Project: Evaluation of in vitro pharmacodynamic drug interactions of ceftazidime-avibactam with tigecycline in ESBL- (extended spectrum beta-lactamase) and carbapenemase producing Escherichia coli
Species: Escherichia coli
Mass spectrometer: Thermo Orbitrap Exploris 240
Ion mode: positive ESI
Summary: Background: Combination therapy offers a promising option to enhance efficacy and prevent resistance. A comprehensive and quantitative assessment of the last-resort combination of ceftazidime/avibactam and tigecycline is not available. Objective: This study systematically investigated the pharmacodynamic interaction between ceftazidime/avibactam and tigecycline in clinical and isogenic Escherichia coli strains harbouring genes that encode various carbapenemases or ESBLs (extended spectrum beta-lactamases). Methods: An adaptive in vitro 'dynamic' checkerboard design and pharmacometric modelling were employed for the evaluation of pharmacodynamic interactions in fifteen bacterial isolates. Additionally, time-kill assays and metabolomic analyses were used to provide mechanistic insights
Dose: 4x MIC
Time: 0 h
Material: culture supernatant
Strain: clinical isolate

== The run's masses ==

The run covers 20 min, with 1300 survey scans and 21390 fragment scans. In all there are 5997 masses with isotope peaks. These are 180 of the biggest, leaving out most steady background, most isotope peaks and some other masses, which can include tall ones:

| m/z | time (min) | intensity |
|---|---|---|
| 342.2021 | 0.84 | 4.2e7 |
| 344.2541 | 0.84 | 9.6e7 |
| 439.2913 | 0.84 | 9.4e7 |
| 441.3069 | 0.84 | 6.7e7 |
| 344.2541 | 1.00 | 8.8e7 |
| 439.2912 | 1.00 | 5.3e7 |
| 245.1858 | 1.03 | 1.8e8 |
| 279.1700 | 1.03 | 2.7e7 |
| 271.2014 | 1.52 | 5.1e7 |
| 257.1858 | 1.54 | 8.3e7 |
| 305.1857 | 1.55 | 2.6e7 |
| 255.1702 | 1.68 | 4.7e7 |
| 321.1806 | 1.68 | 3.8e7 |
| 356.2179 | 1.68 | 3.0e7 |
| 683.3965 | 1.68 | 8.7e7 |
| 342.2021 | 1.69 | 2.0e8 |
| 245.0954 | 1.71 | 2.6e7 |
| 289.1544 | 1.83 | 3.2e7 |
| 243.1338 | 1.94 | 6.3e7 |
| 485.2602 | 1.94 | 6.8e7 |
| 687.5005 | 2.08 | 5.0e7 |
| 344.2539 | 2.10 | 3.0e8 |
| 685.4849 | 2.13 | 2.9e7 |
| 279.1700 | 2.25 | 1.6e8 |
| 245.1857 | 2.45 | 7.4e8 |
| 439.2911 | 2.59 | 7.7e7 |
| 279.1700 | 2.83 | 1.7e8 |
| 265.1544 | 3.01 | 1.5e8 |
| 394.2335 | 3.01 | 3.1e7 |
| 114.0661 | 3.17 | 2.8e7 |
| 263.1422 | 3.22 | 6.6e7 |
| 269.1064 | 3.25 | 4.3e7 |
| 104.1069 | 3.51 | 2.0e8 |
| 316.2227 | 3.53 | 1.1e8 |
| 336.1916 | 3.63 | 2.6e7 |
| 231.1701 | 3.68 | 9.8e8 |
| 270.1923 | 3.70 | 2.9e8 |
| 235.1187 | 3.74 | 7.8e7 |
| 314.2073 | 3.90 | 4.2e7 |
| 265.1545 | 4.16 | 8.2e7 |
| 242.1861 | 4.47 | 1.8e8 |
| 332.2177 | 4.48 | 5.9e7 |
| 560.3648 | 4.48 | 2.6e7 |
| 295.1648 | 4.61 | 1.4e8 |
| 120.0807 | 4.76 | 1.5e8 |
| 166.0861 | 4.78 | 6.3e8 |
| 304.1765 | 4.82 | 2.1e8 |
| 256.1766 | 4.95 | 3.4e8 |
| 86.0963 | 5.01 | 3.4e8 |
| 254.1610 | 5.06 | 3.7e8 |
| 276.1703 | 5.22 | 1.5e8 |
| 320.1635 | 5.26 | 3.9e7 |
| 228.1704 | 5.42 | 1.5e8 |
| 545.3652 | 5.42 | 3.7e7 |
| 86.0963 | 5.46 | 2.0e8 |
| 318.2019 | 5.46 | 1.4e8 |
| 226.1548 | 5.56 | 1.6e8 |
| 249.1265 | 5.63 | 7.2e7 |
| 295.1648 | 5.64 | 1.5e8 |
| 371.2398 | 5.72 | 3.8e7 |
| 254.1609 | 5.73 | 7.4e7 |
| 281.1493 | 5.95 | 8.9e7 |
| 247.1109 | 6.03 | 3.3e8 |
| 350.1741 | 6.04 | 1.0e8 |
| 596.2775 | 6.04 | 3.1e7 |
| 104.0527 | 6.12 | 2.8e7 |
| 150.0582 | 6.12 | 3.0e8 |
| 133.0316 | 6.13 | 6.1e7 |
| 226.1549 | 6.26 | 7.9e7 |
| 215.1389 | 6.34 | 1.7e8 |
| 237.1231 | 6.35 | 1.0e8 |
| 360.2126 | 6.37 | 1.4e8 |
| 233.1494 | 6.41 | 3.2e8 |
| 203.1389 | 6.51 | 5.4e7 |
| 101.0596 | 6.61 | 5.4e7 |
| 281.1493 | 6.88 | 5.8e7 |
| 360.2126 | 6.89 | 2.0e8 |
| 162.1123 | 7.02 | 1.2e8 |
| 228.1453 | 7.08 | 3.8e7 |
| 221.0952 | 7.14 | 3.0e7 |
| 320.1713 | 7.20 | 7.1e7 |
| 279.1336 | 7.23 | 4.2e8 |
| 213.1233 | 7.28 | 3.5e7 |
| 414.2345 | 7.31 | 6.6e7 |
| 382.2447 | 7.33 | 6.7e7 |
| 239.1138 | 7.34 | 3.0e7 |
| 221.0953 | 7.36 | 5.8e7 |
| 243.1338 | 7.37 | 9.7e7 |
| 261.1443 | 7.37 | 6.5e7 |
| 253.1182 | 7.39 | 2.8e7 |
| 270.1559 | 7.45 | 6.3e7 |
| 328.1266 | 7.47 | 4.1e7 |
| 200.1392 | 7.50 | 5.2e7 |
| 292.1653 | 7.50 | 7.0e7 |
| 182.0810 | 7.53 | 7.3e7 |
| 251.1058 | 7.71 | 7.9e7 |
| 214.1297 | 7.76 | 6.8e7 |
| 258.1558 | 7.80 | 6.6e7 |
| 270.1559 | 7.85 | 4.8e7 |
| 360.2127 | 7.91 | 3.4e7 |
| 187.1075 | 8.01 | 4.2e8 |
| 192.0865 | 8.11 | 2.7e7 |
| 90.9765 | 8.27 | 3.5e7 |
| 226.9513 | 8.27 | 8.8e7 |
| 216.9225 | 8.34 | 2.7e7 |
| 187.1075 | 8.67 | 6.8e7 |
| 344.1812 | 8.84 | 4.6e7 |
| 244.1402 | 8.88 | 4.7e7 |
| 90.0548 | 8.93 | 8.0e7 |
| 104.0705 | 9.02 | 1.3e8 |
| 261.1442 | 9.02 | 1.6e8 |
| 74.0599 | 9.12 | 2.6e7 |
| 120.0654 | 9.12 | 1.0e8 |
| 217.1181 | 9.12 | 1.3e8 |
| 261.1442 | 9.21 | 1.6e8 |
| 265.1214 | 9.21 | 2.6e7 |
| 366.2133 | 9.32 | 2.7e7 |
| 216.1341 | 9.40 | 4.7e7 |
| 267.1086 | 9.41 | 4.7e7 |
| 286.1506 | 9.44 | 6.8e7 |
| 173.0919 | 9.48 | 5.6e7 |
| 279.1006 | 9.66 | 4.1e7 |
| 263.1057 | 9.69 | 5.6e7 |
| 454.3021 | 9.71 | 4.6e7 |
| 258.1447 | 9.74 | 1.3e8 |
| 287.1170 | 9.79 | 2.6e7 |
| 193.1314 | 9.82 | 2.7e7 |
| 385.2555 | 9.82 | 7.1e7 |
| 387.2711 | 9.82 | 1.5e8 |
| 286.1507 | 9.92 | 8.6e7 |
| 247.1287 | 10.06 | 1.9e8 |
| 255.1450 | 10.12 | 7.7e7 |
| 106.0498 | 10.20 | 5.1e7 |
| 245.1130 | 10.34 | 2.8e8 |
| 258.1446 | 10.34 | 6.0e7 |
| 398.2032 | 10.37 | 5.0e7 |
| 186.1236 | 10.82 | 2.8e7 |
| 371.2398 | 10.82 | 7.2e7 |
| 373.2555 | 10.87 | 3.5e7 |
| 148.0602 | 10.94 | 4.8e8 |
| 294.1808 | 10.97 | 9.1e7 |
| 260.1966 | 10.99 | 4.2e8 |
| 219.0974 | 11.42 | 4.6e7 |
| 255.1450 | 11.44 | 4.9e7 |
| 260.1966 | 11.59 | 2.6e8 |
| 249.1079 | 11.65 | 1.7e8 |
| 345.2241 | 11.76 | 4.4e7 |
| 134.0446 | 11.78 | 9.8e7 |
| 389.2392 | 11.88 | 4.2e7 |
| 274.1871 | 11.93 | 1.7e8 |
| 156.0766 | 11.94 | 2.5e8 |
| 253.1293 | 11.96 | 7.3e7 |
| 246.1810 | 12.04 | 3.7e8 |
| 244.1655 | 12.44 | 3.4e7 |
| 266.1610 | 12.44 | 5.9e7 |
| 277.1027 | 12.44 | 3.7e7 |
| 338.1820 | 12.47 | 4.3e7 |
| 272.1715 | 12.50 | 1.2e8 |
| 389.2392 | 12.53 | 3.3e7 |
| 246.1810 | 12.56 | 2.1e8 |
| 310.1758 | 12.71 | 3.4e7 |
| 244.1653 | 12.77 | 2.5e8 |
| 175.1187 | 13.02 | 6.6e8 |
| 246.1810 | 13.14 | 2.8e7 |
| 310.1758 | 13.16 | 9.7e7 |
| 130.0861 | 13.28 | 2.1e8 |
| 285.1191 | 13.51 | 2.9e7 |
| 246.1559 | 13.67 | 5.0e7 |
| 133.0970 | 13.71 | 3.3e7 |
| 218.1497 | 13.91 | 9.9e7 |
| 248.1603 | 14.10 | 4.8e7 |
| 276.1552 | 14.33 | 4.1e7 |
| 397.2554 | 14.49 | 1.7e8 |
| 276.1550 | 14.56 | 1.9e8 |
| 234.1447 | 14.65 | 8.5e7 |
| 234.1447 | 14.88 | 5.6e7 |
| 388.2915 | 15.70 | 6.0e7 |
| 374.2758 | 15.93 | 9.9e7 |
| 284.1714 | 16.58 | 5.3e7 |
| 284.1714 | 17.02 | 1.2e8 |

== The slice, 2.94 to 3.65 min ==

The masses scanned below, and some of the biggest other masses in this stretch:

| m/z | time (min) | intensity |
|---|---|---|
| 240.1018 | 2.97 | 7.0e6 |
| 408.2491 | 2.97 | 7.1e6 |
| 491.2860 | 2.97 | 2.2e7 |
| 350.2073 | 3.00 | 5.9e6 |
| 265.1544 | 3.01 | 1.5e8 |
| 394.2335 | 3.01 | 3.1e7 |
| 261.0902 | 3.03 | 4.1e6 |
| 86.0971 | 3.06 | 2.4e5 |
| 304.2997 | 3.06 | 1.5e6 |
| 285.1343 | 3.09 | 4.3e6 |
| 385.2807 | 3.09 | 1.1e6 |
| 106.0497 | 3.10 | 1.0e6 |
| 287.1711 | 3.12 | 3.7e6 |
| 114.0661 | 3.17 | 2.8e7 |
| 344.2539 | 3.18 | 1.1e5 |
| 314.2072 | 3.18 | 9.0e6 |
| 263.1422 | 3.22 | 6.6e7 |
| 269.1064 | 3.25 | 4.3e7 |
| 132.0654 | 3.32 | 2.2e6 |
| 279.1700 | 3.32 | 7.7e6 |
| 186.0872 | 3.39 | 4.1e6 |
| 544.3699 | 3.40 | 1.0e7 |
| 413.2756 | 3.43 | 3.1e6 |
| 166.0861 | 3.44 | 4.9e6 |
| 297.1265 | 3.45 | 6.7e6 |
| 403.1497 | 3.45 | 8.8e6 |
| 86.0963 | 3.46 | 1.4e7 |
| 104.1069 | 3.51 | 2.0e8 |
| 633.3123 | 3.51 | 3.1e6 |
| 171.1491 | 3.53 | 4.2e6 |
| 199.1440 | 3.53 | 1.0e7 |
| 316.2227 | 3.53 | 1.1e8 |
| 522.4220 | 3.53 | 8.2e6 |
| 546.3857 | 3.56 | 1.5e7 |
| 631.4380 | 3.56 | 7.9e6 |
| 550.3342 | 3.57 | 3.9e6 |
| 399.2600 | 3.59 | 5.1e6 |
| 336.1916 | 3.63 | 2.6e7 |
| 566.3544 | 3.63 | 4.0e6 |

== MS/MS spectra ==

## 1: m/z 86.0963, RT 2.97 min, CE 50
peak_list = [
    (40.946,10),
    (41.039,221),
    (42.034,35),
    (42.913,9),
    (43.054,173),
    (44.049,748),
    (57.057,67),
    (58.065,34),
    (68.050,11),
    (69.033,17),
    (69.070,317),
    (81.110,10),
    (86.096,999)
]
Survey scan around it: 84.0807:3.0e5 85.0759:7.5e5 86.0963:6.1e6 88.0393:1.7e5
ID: Composition C5H12N+; not identified further. Possibly formed in the source. Estimated probability 1.00.
Assigned peaks: 41.039 C3H5+ loss of C2H7N; 42.034 C2H4N+ loss of C3H8; 43.054 C3H7+ loss of C2H5N; 44.049 C2H6N+ loss of C3H6; 58.065 C3H8N+ loss of C2H4; 69.070 C5H9+ loss of NH3; 86.096 C5H12N+ precursor

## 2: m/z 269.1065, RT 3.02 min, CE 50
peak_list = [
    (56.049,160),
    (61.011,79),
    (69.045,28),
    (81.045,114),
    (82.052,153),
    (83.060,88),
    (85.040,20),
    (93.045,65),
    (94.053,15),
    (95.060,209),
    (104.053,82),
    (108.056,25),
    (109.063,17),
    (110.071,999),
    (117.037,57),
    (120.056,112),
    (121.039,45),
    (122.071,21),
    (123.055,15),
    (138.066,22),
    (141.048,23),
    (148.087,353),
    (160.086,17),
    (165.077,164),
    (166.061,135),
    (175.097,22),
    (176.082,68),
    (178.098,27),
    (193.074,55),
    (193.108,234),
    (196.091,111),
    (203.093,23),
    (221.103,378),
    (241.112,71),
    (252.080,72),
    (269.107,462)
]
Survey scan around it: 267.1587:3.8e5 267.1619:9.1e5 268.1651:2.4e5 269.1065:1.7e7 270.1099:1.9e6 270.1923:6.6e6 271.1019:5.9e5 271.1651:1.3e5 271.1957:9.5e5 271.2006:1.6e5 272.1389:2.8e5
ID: Ion C11H17N4O2S+, likely [M+H]+ of C11H16N4O2S; structure open. Estimated probability 0.97. Class: Carboxylic acids and derivatives.
Structure candidates for C11H16N4O2S [M+H]+, most likely first: CSCCC1NC(=O)C(Cc2cnc[nH]2)NC1=O (in silico) 17%; something else 83%
Assigned peaks: 56.049 C3H6N+; 61.011 C2H5S+; 81.045 C4H5N2+; 83.060 C4H7N2+; 93.045 C5H5N2+; 95.060 C5H7N2+; 104.053 C4H10NS+; 110.071 C5H8N3+; 117.037 C5H9OS+; 120.056 C6H6N3+; 121.039 C6H5N2O+; 148.087 C8H10N3+; 165.077 C7H9N4O+; 166.061 C7H8N3O2+; 176.082 C9H10N3O+ loss of C2H7NOS; 193.108 C9H13N4O+ loss of C2H4OS; 196.091 C9H14N3S+ loss of C2H3NO2; 221.103 C10H13N4O2+ loss of CH4S; 241.112 C10H17N4OS+ loss of CO; 252.080 C11H14N3O2S+ loss of NH3; 269.107 C11H17N4O2S+ precursor

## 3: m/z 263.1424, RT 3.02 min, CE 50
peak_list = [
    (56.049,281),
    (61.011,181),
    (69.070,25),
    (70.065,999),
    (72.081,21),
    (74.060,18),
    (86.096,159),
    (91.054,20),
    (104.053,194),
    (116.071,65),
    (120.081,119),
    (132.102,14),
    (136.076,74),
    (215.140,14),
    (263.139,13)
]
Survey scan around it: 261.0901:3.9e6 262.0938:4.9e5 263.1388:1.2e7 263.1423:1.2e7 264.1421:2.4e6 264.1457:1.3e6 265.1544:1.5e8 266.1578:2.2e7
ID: Ion C11H23N2O3S+, likely [M+H]+ of C11H22N2O3S; structure open. Estimated probability 0.99. Class: Carboxylic acids and derivatives.
Structure candidates for C11H22N2O3S [M+H]+, most likely first: methionylisoleucine, CCC(C)C(NC(=O)C(N)CCSC)C(=O)O 42%; something else 58%
Assigned peaks: 56.049 C3H6N+; 61.011 C2H5S+; 70.065 C4H8N+; 86.096 C5H12N+; 104.053 C4H10NS+; 116.071 C5H10NO2+; 120.081 C8H10N+; 136.076 C8H10NO+

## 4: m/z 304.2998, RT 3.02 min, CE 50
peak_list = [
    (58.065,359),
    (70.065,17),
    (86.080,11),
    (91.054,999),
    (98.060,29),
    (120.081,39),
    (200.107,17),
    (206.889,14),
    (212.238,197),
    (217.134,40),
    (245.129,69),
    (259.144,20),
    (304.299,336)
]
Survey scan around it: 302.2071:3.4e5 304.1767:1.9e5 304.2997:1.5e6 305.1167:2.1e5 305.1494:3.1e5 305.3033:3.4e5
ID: Composition C21H38N+; not identified further. Estimated probability 1.00. Class: Benzene and substituted derivatives.
Assigned peaks: 58.065 C3H8N+; 91.054 C7H7+; 212.238 C14H30N+ loss of C7H8; 304.299 C21H38N+ precursor

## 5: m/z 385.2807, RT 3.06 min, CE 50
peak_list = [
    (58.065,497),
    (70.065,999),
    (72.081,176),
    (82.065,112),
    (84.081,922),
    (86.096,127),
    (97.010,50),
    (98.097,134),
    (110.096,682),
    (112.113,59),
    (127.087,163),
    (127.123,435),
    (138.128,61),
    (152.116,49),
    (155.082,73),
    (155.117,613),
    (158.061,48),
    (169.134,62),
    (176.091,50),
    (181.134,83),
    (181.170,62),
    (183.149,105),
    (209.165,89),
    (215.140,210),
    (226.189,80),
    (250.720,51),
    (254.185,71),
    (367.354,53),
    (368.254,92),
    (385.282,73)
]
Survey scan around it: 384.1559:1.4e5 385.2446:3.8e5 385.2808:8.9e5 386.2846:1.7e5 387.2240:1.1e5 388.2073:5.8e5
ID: Best ion formula, uncertain: C19H37N4O4+. Estimated probability 0.53.
Assigned peaks: 58.065 C3H8N+; 70.065 C4H8N+; 72.081 C4H10N+; 82.065 C5H8N+; 84.081 C5H10N+; 86.096 C5H12N+; 98.097 C6H12N+; 110.096 C7H12N+; 112.113 C7H14N+; 127.087 C6H11N2O+; 127.123 C7H15N2+; 138.128 C9H16N+; 155.082 C7H11N2O2+; 155.117 C8H15N2O+; 158.061 C10H8NO+; 169.134 C9H17N2O+; 181.134 C10H17N2O+; 181.170 C11H21N2+; 183.149 C10H19N2O+; 209.165 C12H21N2O+; 215.140 C10H19N2O3+; 368.254 C19H34N3O4+ loss of NH3; 385.282 C19H37N4O4+ precursor

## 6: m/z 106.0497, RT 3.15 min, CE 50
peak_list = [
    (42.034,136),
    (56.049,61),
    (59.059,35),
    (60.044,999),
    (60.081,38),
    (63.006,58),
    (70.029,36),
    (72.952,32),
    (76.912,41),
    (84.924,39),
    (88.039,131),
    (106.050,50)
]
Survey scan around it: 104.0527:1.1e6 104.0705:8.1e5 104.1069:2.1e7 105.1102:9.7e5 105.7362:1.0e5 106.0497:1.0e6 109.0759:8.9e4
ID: [M+H]+ of C3H7NO3; a weak lead is SERINE, NC(CO)C(=O)O or something close to it. Estimated probability 0.52. Class: Carboxylic acids and derivatives.
Structure candidates for C3H7NO3 [M+H]+, most likely first: SERINE, NC(CO)C(=O)O 42%; something else 58%
Assigned peaks: 42.034 C2H4N+ loss of CH2O2 + H2O; 60.044 C2H6NO+ loss of CH2O2; 88.039 C3H6NO2+ loss of H2O; 106.050 C3H8NO3+ precursor

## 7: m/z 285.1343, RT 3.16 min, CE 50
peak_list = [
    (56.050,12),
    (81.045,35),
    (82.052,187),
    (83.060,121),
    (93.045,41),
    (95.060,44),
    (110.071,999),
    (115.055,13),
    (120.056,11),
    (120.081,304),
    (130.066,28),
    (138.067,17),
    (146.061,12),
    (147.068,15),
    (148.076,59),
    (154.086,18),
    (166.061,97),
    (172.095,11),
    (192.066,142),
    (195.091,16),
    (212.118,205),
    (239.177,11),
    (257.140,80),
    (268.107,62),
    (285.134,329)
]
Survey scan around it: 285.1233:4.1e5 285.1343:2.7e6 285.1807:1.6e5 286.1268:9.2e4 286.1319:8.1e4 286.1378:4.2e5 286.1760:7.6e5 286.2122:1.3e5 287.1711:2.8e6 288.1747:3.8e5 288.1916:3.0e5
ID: Likely CYCLO(-HIS-PHE), O=C1NC(Cc2cnc[nH]2)C(=O)NC1Cc1ccccc1 or a close isomer (C15H16N4O2, [M+H]+). Estimated probability 0.70. Class: Carboxylic acids and derivatives.
Assigned peaks: 83.060 C4H7N2+; 93.045 C5H5N2+; 95.060 C5H7N2+; 110.071 C5H8N3+; 120.081 C8H10N+; 148.076 C9H10NO+; 166.061 C7H8N3O2+; 212.118 C13H14N3+ loss of C2H3NO2; 257.140 C14H17N4O+ loss of CO; 268.107 C15H14N3O2+ loss of NH3; 285.134 C15H17N4O2+ precursor

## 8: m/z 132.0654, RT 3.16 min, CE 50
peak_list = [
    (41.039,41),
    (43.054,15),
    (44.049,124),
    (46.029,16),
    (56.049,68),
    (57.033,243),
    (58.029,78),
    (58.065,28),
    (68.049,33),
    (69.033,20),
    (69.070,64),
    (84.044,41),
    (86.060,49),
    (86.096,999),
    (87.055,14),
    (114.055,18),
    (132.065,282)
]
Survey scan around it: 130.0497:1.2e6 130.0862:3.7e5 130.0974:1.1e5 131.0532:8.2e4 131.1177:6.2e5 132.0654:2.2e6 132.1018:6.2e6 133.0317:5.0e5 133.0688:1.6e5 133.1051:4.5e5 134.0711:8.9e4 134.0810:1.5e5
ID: Composition C5H10NO3+; not identified further. Some main peaks are unassigned, so the spectrum may be mixed. The spectrum may be mixed.

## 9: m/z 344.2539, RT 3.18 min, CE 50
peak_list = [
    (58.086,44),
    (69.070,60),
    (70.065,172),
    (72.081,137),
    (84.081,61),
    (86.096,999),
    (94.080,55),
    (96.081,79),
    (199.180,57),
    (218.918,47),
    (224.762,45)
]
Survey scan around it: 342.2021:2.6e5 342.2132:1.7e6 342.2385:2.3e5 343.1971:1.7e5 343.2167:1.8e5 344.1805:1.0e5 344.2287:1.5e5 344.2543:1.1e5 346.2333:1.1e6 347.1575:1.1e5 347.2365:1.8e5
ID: Ion C17H34N3O4+, likely [M+H]+ of C17H33N3O4; structure open. Estimated probability 0.94. The spectrum may be mixed.
Structure candidates for C17H33N3O4 [M+H]+, most likely first: Ile-Ile-Val, CCC(C)C(N)C(=O)NC(C(=O)NC(C(=O)O)C(C)C)C(C)CC 18%; Leu-Ile-Val, CCC(C)C(NC(=O)C(N)CC(C)C)C(=O)NC(C(=O)O)C(C)C 7%; Ile-Leu-Val, CCC(C)C(N)C(=O)NC(CC(C)C)C(=O)NC(C(=O)O)C(C)C 7%; Leu-Leu-Val, CC(C)CC(N)C(=O)NC(CC(C)C)C(=O)NC(C(=O)O)C(C)C 5%; something else 63%
Assigned peaks: 69.070 C5H9+; 70.065 C4H8N+; 72.081 C4H10N+; 84.081 C5H10N+; 86.096 C5H12N+; 96.081 C6H10N+; 199.180 C11H23N2O+

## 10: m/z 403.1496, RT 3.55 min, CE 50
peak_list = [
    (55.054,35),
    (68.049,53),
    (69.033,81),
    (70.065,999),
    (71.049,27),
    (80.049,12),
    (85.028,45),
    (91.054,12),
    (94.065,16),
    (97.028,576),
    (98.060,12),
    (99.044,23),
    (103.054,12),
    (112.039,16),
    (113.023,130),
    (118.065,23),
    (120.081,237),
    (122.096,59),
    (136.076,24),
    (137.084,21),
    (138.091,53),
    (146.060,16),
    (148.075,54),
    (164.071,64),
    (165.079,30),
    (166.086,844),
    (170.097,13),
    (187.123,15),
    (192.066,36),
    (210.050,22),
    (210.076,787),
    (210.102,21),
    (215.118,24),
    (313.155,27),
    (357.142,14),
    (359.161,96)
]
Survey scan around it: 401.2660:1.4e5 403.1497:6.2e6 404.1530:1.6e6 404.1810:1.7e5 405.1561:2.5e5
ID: Best ion formula, uncertain: C20H23N2O7+. Estimated probability 0.74. Class: Carboxylic acids and derivatives.
Assigned peaks: 68.049 C4H6N+; 69.033 C4H5O+; 70.065 C4H8N+; 85.028 C4H5O2+; 97.028 C5H5O2+; 113.023 C5H5O3+; 120.081 C8H10N+; 122.096 C8H12N+; 138.091 C8H12NO+; 148.075 C9H10NO+; 164.071 C9H10NO2+; 166.086 C9H12NO2+; 210.076 C10H12NO4+; 359.161 C19H23N2O5+ loss of CO2

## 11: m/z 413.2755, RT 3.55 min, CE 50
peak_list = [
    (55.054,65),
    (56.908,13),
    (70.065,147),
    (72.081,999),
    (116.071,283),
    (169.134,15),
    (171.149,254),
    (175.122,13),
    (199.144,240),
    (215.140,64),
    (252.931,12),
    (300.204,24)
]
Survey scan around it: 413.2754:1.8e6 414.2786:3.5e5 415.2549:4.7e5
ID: Ion C20H37N4O5+, likely [M+H]+ of C20H36N4O5; structure open. Estimated probability 1.00.
Structure candidates for C20H36N4O5 [M+H]+, most likely first: CC(C)C(N)C(=O)NC(C(=O)NC(C(=O)N1CCCC1C(=O)O)C(C)C)C(C)C (in silico) 21%; something else 79%
Assigned peaks: 55.054 C4H7+; 70.065 C4H8N+; 72.081 C4H10N+; 116.071 C5H10NO2+; 171.149 C9H19N2O+; 199.144 C10H19N2O2+; 215.140 C10H19N2O3+

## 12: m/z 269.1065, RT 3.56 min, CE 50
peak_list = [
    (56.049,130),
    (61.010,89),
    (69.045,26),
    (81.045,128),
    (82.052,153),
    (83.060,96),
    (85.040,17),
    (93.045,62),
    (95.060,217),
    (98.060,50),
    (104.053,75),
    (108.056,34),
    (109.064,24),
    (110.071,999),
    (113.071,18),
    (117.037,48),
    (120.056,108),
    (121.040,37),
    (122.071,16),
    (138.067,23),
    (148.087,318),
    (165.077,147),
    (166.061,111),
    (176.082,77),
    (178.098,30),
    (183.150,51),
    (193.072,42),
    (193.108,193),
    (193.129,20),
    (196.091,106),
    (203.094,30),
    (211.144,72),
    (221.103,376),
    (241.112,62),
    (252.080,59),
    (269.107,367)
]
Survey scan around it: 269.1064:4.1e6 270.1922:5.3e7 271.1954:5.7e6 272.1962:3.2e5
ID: Ion C11H17N4O2S+, likely [M+H]+ of C11H16N4O2S; structure open. Estimated probability 0.97. Class: Carboxylic acids and derivatives.
Structure candidates for C11H16N4O2S [M+H]+, most likely first: CSCCC1NC(=O)C(Cc2cnc[nH]2)NC1=O (in silico) 17%; something else 83%
Assigned peaks: 56.049 C3H6N+; 61.010 C2H5S+; 81.045 C4H5N2+; 83.060 C4H7N2+; 93.045 C5H5N2+; 95.060 C5H7N2+; 98.060 C5H8NO+; 104.053 C4H10NS+; 110.071 C5H8N3+; 117.037 C5H9OS+; 120.056 C6H6N3+; 148.087 C8H10N3+; 165.077 C7H9N4O+; 166.061 C7H8N3O2+; 176.082 C9H10N3O+ loss of C2H7NOS; 193.072 C8H9N4O2+ loss of C3H8S; 193.108 C9H13N4O+ loss of C2H4OS; 196.091 C9H14N3S+ loss of C2H3NO2; 221.103 C10H13N4O2+ loss of CH4S; 241.112 C10H17N4OS+ loss of CO; 252.080 C11H14N3O2S+ loss of NH3; 269.107 C11H17N4O2S+ precursor

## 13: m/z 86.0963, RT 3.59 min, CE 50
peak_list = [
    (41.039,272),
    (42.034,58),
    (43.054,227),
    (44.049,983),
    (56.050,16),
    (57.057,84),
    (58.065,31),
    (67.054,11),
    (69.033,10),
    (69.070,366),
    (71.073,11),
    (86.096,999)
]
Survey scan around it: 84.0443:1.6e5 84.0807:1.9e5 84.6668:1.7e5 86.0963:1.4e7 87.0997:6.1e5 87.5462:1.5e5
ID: Composition C5H12N+; not identified further. Possibly formed in the source. Estimated probability 1.00.
Assigned peaks: 41.039 C3H5+ loss of C2H7N; 42.034 C2H4N+ loss of C3H8; 43.054 C3H7+ loss of C2H5N; 44.049 C2H6N+ loss of C3H6; 69.070 C5H9+ loss of NH3; 86.096 C5H12N+ precursor

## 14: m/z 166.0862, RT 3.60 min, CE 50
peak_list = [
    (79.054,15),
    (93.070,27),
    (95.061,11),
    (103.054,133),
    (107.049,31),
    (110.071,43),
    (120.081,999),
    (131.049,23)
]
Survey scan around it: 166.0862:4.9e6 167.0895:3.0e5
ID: [M+H]+ of Phenylalanine (C9H11NO2); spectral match. NC(Cc1ccccc1)C(=O)O. (Organic acids and derivatives / Carboxylic acids and derivatives).
Assigned peaks: 79.054 C6H7+ loss of C3H5NO2; 93.070 C7H9+ loss of C2H3NO2; 103.054 C8H7+ loss of CH5NO2; 107.049 C7H7O+ loss of C2H5NO; 120.081 C8H10N+ loss of CH2O2; 131.049 C9H7O+ loss of H2O + NH3

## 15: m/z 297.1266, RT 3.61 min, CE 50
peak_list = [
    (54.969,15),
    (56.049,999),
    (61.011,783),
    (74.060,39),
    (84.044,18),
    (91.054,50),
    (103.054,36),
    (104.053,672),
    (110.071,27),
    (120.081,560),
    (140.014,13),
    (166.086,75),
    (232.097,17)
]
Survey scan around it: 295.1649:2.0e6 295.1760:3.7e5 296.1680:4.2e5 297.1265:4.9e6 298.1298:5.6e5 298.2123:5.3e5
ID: Tentative: H-Met-Phe-OH (C14H20N2O3S, [M+H]+), CSCCC(N)C(=O)NC(Cc1ccccc1)C(=O)O, or a close isomer. Class: Organic acids and derivatives > Carboxylic acids and derivatives.
Assigned peaks: 56.049 C3H6N+; 61.011 C2H5S+; 74.060 C3H8NO+; 84.044 C4H6NO+; 91.054 C7H7+; 104.053 C4H10NS+; 120.081 C8H10N+; 166.086 C9H12NO2+; 232.097 C13H14NO3+

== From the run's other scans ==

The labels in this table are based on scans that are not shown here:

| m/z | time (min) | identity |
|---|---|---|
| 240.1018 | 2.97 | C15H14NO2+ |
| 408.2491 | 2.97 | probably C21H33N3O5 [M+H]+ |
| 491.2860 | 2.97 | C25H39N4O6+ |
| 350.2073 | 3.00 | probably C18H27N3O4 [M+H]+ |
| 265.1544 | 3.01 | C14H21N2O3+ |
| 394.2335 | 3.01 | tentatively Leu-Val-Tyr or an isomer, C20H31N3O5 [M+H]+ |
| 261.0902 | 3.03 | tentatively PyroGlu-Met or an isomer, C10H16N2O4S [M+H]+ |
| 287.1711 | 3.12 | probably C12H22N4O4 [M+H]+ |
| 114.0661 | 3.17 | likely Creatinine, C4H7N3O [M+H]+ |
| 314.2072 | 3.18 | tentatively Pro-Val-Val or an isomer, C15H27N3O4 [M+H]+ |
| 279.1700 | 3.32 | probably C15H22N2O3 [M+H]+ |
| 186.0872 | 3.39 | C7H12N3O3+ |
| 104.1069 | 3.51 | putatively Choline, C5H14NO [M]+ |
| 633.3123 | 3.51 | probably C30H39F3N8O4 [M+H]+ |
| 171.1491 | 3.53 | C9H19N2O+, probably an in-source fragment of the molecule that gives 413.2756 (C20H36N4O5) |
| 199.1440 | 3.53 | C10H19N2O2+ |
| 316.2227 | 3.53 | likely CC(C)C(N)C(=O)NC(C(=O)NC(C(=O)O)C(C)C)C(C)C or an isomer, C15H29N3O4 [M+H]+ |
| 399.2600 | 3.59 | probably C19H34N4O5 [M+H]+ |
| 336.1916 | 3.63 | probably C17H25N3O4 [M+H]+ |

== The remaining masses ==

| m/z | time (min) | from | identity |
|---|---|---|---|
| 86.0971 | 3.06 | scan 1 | C5H12N+ |
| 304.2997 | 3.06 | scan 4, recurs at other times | C21H38N+ (perhaps background, or a peak's tail) |
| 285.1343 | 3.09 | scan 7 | likely CYCLO(-HIS-PHE) or an isomer, C15H16N4O2 [M+H]+ |
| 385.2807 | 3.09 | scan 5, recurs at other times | tentatively C19H37N4O4+ (perhaps background, or a peak's tail) |
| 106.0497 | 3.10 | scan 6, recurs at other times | tentatively SERINE or an isomer, C3H7NO3 [M+H]+ (perhaps background, or a peak's tail) |
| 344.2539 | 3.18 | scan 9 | probably C17H33N3O4 [M+H]+ (the spectrum may be mixed) |
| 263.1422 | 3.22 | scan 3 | probably C11H22N2O3S [M+H]+ |
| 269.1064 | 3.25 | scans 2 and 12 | probably C11H16N4O2S [M+H]+ |
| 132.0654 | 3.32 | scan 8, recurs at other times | probably C5H10NO3+ (the spectrum may be mixed) (perhaps background, or a peak's tail) |
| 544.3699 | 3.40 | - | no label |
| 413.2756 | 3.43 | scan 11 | probably C20H36N4O5 [M+H]+ |
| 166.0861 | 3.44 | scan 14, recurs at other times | putatively Phenylalanine, C9H11NO2 [M+H]+ (perhaps background, or a peak's tail) |
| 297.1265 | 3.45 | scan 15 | tentatively H-Met-Phe-OH or an isomer, C14H20N2O3S [M+H]+ |
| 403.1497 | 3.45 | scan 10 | tentatively C20H23N2O7+ |
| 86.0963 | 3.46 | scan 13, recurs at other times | C5H12N+ (perhaps background, or a peak's tail) |
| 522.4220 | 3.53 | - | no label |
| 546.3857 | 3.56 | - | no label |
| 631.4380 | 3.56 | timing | probably [2M+H]+ of the molecule that gives 316.2227 (likely CC(C)C(N)C(=O)NC(C(=O)NC(C(=O)O)C(C)C)C(C)C or an isomer) |
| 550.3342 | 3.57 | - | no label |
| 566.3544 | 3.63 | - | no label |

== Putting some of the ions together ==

- At 3.43 min, 2 masses probably come from one molecule, C20H36N4O5: 413.2756 [M+H]+ and 171.1491 fragment.
- At 3.53 min, 2 masses probably come from one molecule, likely CC(C)C(N)C(=O)NC(C(=O)NC(C(=O)O)C(C)C)C(C)C or an isomer (C15H29N3O4): 316.2227 [M+H]+ and 631.4380 [2M+H]+.